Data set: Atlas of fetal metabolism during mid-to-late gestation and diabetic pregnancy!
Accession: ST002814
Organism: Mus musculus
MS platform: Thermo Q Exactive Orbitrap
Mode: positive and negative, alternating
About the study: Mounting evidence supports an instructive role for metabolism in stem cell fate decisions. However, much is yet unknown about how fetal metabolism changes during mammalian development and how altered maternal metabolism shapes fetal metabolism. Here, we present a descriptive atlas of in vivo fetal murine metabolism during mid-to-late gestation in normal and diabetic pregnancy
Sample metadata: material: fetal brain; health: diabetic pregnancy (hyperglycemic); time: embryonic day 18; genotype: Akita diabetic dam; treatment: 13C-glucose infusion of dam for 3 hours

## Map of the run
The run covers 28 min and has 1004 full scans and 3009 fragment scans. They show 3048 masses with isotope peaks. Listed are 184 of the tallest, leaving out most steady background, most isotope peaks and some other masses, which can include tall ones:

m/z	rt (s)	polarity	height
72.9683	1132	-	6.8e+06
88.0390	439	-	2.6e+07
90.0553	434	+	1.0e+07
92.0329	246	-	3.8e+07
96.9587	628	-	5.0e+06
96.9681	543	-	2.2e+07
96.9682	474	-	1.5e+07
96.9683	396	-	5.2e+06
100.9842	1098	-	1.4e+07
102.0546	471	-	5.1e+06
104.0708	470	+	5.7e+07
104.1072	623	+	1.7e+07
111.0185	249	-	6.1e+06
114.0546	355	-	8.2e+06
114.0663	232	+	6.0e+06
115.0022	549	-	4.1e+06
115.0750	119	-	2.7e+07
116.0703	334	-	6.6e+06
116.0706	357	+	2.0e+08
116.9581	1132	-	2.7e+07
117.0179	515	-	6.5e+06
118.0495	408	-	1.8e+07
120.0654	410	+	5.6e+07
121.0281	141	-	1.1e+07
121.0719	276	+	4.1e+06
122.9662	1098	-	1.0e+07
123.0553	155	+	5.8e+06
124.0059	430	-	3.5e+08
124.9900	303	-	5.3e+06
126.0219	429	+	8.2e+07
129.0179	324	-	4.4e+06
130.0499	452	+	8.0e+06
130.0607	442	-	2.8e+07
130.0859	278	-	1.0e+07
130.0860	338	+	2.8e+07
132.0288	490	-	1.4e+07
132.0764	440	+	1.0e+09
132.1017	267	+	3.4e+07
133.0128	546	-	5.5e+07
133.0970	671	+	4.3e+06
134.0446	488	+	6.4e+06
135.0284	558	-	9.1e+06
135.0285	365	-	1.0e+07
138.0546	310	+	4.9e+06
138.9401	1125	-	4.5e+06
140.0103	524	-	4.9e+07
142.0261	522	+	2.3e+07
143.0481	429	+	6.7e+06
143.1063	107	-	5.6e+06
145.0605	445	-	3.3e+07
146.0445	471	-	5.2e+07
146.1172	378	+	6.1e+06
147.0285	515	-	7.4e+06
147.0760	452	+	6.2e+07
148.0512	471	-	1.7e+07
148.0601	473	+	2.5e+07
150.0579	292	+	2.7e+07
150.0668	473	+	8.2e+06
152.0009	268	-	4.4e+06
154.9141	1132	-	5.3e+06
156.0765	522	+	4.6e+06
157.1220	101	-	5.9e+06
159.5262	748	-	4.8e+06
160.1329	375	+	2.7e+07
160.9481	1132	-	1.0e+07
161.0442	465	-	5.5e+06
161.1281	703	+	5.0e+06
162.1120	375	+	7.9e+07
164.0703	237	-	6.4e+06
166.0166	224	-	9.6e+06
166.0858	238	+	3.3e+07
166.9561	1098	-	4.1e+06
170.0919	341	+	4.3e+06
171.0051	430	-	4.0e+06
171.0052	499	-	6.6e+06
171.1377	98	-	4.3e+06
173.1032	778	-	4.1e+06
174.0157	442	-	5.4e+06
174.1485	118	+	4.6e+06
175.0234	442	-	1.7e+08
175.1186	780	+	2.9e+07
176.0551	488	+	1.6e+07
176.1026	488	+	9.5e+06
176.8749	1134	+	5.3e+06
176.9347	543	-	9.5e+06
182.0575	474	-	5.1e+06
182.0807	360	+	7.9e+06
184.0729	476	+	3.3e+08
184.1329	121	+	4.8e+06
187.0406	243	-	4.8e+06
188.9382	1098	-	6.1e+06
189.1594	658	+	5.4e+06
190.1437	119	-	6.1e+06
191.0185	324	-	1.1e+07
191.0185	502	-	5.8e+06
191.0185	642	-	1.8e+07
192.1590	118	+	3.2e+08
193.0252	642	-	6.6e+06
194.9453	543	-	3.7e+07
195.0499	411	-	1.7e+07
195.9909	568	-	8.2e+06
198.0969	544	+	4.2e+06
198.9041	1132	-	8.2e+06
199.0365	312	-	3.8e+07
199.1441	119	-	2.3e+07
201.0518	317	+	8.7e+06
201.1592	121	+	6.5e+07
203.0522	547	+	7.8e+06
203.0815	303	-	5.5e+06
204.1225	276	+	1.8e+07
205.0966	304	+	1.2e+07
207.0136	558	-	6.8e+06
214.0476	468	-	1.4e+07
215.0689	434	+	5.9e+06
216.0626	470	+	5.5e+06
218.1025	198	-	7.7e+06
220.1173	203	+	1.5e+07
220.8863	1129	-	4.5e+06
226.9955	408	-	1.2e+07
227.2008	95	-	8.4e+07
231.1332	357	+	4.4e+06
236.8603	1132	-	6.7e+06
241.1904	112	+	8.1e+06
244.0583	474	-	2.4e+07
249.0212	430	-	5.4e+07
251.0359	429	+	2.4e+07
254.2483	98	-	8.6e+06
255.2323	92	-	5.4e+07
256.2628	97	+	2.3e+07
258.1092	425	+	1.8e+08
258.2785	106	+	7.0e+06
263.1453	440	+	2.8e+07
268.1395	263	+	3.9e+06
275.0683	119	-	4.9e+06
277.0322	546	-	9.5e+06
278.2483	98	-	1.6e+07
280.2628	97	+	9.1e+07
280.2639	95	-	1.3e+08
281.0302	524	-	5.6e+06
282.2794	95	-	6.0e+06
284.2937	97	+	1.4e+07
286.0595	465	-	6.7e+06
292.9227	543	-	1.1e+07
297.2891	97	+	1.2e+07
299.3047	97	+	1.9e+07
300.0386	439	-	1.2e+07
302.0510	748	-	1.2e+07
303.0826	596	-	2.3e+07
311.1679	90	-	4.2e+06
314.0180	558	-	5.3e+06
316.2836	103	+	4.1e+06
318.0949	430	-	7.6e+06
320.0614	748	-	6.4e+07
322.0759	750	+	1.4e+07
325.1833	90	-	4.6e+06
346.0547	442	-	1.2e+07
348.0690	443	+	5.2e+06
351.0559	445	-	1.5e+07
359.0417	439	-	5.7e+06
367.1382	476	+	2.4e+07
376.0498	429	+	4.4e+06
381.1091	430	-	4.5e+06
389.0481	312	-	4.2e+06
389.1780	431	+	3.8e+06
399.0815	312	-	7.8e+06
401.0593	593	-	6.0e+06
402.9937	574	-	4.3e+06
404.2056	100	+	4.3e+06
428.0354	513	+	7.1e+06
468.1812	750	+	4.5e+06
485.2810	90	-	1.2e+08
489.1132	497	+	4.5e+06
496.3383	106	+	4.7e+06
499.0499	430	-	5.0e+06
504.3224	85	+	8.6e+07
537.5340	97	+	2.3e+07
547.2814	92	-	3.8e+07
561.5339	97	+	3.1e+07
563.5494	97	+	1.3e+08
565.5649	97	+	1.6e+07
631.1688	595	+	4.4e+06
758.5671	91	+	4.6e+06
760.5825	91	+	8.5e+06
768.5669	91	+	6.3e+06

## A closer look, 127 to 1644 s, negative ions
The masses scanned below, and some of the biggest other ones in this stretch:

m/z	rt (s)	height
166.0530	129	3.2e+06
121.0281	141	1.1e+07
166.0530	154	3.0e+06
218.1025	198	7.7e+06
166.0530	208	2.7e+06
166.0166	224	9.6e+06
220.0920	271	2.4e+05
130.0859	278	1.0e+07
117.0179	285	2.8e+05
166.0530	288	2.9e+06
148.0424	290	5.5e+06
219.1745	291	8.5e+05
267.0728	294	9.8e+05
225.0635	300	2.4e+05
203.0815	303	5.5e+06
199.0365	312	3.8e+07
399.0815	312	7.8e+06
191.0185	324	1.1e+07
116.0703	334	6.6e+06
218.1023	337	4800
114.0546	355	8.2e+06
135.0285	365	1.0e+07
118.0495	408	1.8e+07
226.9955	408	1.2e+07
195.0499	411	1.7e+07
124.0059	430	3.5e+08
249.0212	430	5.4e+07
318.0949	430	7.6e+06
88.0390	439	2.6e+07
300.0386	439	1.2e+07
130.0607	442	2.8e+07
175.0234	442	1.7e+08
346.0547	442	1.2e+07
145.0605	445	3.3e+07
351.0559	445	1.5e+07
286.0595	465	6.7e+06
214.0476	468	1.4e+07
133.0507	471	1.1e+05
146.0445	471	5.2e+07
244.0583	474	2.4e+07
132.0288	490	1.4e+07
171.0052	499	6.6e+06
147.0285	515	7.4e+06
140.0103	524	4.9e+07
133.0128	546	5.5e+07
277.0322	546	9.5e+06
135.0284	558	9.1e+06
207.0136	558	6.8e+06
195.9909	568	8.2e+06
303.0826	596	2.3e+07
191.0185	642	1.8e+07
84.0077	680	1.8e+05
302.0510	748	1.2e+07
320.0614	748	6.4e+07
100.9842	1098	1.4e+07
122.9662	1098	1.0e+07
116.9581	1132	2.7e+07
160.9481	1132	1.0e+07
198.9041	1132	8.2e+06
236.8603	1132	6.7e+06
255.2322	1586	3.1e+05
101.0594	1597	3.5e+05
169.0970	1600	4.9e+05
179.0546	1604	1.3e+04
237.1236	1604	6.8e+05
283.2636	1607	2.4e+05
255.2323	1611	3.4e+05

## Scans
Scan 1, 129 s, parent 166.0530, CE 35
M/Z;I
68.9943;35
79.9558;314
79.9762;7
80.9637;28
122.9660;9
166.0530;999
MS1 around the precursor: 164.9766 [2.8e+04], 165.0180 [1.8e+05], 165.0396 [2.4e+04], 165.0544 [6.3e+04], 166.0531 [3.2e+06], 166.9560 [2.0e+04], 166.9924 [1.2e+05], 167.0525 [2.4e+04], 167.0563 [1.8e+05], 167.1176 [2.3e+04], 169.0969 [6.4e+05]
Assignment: Reads as inorganic or metal-containing ion. A better scan would help confirm this. Estimated probability 0.78.

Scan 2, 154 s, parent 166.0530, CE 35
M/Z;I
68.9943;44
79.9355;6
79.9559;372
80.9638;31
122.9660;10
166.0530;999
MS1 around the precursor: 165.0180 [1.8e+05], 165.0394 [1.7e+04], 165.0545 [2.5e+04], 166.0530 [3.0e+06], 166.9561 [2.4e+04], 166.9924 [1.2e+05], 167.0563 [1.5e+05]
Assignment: Reads as inorganic or metal-containing ion. A better scan would help confirm this. Estimated probability 0.78.

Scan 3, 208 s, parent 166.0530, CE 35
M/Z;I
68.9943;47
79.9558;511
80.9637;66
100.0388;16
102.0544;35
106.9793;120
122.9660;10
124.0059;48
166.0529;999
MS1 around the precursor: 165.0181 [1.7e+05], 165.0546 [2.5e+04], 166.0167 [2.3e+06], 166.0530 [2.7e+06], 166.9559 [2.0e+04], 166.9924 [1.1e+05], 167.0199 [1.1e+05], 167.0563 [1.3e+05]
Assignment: Reads as inorganic or metal-containing ion. A better scan would help confirm this. Estimated probability 0.78.

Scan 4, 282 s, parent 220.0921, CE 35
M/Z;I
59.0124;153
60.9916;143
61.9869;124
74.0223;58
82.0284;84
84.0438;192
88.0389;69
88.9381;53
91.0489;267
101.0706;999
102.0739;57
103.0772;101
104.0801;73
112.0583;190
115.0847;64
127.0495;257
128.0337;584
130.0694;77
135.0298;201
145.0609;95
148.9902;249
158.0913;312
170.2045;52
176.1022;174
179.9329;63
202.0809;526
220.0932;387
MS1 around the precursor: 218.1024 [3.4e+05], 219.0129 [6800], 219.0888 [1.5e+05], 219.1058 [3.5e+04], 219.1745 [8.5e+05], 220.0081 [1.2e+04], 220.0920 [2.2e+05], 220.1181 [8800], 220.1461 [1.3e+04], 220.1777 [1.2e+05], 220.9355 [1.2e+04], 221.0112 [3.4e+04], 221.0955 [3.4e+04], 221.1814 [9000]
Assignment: Neutral losses: H2O to 202.0809, CO2 to 176.1022, C5H7NO3 to 91.0489. No confident formula. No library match.

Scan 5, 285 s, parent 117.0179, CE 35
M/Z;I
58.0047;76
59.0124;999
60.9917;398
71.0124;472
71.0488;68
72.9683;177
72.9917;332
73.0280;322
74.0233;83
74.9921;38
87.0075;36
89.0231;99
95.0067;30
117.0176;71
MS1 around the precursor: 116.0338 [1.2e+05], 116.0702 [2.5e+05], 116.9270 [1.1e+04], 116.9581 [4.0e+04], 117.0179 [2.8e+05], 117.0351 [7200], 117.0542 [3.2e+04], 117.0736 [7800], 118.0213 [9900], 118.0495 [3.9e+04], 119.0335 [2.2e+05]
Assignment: Neutral losses: CO2 to 73.0280, CH2O2 to 71.0124. No confident formula. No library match.

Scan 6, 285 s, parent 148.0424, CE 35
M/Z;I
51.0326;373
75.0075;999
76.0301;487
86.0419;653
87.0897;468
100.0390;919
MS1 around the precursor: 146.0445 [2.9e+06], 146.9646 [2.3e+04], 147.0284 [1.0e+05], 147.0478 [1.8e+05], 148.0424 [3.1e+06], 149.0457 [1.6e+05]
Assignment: Ion formula probably C5H8NO4-. The selected precursor is its M+2 isotope peak.

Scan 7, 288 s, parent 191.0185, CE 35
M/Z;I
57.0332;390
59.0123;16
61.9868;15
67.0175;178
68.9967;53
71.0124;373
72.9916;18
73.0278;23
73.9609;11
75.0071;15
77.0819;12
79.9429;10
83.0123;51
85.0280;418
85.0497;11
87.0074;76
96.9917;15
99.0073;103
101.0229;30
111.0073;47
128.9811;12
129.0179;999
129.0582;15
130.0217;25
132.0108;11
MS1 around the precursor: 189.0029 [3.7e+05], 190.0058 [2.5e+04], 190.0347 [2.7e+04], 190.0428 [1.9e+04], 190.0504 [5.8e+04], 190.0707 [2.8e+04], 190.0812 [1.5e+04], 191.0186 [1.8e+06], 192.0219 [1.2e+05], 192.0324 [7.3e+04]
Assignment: The ion is C6H7O7-.

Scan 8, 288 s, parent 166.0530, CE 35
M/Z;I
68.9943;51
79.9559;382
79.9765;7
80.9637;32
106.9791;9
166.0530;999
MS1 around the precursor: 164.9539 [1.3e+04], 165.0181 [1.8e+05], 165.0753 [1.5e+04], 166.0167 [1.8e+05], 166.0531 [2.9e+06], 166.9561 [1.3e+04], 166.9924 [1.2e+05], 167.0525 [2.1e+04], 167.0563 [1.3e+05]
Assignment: Reads as inorganic or metal-containing ion. A better scan would help confirm this. Estimated probability 0.78.

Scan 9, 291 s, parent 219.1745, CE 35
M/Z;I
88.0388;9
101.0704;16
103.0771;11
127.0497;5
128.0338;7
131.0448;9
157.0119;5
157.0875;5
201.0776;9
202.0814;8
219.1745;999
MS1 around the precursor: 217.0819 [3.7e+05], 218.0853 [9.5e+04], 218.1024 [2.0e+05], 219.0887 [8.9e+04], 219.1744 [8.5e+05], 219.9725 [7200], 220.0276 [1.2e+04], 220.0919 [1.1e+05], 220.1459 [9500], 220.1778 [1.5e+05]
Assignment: Ion formula probably C15H23O-. A better scan would help confirm this.

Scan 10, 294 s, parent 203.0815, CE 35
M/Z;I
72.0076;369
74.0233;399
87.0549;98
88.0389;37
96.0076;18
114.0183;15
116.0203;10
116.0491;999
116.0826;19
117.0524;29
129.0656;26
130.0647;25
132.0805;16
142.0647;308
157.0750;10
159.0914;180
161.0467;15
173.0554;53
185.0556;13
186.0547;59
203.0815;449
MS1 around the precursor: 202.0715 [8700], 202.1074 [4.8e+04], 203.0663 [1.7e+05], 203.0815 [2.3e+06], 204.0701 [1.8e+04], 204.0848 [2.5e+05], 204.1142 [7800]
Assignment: Ion formula probably C11H11N2O2-. The call may need more than this one scan.

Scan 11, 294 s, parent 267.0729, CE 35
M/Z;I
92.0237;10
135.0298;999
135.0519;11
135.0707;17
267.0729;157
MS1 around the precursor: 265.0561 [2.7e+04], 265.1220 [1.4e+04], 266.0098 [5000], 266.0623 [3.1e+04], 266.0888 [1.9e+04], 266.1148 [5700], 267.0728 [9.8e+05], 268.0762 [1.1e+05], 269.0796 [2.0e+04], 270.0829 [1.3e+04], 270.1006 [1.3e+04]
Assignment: Likely Inosine, O=c1nc[nH]c2c1ncn2C1OC(CO)C(O)C1O (C10H12N4O5, [M-H]-). Estimated probability 0.74.
Peak formulas, by exact mass:
  135.0298 C4H7O5-
  267.0729 C10H11N4O5- precursor
Possible structures for C10H12N4O5 [M-H]- (probability):
  Inosine, O=c1nc[nH]c2c1ncn2C1OC(CO)C(O)C1O (0.74)
  Allopurinol riboside, OCC1OC(n2ncc3c(O)ncnc32)C(O)C1O (0.06)
  something else (0.20)

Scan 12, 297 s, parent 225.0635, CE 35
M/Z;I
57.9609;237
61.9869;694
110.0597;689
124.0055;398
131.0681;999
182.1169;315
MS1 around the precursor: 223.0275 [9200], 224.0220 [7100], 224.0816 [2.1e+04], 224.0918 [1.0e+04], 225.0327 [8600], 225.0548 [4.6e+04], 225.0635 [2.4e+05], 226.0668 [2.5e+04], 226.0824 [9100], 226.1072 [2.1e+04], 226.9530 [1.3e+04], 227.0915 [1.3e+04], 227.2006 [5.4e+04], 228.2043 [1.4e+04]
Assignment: Ion formula probably C11H10N2NaO2-. This ion alone may not settle the call. Much of the strong signal is not assigned to this ion.

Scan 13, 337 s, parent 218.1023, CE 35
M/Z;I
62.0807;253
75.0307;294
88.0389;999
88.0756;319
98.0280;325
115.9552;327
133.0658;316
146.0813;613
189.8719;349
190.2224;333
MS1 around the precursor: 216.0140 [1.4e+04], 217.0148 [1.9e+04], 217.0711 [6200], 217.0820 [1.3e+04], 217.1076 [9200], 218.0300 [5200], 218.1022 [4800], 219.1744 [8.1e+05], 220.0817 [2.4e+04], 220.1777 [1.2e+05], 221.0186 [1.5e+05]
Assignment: The ion is C9H16NO5-. The spectrum may be mixed.

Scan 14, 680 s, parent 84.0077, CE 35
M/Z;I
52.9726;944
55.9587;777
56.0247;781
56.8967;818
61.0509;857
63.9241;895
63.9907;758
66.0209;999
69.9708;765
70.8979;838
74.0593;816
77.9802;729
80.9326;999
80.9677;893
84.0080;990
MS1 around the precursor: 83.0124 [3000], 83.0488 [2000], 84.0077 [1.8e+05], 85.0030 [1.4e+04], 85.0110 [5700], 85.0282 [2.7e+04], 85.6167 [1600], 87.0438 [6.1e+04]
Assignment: Reads as inorganic or metal-containing ion. Estimated probability 0.65.

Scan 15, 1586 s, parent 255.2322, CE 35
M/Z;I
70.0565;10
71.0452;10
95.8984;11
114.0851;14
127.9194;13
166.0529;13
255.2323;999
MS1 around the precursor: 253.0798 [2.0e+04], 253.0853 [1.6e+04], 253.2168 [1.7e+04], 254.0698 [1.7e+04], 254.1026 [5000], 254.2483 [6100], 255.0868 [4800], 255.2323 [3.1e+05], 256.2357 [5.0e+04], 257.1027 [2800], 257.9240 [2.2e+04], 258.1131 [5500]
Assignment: Ion formula probably C16H31O2-.

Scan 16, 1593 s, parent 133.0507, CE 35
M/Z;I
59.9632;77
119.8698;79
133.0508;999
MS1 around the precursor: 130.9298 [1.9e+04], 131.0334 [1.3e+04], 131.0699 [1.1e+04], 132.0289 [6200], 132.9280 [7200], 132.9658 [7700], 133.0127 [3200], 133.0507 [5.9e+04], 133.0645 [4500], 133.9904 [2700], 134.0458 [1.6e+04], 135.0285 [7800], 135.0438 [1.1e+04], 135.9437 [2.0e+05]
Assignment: Ion formula probably C5H9O4-. A better scan would help confirm this.

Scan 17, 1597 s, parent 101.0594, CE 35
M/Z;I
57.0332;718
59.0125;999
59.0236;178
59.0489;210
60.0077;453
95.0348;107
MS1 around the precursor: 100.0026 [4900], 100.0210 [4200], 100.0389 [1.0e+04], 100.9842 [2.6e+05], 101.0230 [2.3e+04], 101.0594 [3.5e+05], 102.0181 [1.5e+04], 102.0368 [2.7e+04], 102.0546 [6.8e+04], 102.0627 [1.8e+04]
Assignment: Neutral losses: C2H2O to 59.0489, C3H6 to 59.0125. No confident formula. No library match.

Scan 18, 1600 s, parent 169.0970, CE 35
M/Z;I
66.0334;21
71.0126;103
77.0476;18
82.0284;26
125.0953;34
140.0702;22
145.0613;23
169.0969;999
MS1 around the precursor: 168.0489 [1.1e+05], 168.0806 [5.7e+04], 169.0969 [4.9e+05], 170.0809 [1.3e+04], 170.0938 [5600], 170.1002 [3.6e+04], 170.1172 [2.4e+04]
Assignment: The ion is C8H13N2O2-. A better scan would help confirm this.

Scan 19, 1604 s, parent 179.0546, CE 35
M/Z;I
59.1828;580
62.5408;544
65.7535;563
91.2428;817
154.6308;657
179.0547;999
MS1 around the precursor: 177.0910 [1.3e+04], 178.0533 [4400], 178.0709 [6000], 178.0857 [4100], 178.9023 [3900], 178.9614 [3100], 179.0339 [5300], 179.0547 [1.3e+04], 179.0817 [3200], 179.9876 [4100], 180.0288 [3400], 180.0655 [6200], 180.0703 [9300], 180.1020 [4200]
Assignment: Ion formula probably C6H11O6-. This ion alone may not settle the call. Much of the strong signal is not assigned to this ion. The spectrum may be mixed.

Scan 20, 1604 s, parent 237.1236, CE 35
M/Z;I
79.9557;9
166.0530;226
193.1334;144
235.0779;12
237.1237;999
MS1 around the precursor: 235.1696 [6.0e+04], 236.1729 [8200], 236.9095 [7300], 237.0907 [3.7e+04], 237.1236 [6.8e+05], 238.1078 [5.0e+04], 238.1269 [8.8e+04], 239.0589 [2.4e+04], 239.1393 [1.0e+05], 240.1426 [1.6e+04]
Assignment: Ion formula probably C12H17N2O3-.

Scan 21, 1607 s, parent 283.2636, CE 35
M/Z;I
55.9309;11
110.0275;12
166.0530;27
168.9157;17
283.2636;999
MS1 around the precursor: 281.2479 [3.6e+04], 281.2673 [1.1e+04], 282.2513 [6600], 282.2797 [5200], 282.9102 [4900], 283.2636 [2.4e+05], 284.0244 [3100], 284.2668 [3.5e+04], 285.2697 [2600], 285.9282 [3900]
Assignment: The ion is C18H35O2-.

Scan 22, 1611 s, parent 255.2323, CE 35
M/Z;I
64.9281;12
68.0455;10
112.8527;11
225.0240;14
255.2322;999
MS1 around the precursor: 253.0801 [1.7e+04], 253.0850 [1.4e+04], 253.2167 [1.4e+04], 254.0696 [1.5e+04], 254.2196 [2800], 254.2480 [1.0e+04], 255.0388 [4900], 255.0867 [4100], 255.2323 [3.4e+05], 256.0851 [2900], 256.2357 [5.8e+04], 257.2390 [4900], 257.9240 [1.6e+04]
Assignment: The ion is C16H31O2-.

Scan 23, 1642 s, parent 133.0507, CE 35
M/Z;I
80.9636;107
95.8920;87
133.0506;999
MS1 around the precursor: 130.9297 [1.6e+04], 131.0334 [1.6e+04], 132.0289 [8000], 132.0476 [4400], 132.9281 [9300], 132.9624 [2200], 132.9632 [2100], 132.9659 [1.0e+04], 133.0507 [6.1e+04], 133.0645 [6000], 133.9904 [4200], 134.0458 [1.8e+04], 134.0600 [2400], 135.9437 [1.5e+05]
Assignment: Ion formula probably C5H9O4-. A better scan would help confirm this.

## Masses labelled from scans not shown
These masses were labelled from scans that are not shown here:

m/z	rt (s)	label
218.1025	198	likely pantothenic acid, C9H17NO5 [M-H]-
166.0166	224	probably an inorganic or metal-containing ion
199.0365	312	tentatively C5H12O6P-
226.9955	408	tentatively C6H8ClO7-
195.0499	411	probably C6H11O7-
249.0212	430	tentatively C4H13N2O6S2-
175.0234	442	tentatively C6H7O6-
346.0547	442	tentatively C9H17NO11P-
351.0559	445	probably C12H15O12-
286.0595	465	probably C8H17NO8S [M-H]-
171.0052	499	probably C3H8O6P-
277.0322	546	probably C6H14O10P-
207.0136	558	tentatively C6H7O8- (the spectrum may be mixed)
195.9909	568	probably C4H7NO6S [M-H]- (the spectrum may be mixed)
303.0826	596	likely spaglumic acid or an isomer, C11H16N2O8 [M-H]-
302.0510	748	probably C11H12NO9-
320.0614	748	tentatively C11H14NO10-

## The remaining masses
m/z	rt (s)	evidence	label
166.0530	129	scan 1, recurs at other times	probably an inorganic or metal-containing ion (perhaps background, or a peak's tail)
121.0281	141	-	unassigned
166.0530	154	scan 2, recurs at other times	probably an inorganic or metal-containing ion (perhaps background, or a peak's tail)
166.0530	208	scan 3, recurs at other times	probably an inorganic or metal-containing ion (perhaps background, or a peak's tail)
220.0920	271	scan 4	unassigned
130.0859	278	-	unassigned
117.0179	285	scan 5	unassigned
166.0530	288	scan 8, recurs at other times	probably an inorganic or metal-containing ion (perhaps background, or a peak's tail)
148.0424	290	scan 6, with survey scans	probably an isotope peak of 146.0445
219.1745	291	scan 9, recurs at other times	tentatively C15H23O- (perhaps background, or a peak's tail)
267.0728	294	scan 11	likely Inosine, C10H12N4O5 [M-H]-
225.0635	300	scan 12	tentatively C11H10N2NaO2- (the spectrum may be mixed)
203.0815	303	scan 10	tentatively C11H11N2O2-
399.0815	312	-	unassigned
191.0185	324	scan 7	probably C6H7O7-
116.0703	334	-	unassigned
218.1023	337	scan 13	probably C9H16NO5- (the spectrum may be mixed)
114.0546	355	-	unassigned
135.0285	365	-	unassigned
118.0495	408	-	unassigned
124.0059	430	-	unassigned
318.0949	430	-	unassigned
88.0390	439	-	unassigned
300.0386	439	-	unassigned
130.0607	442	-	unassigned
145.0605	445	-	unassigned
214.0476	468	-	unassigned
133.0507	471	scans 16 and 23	tentatively C5H9O4-
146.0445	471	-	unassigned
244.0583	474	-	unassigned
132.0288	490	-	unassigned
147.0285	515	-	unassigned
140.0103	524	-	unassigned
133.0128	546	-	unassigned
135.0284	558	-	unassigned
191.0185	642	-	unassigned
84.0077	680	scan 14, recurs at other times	probably an inorganic or metal-containing ion (perhaps background, or a peak's tail)
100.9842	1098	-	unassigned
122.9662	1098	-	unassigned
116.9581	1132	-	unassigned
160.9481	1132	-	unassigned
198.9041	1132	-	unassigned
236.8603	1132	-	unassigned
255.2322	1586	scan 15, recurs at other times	tentatively C16H31O2- (perhaps background, or a peak's tail)
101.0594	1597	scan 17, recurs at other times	unassigned (perhaps background, or a peak's tail)
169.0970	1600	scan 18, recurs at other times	probably C8H13N2O2- (perhaps background, or a peak's tail)
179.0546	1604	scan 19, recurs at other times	tentatively C6H11O6- (the spectrum may be mixed) (perhaps background, or a peak's tail)
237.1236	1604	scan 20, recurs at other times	tentatively C12H17N2O3- (perhaps background, or a peak's tail)
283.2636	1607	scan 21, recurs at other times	probably C18H35O2- (perhaps background, or a peak's tail)
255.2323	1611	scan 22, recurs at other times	probably C16H31O2- (perhaps background, or a peak's tail)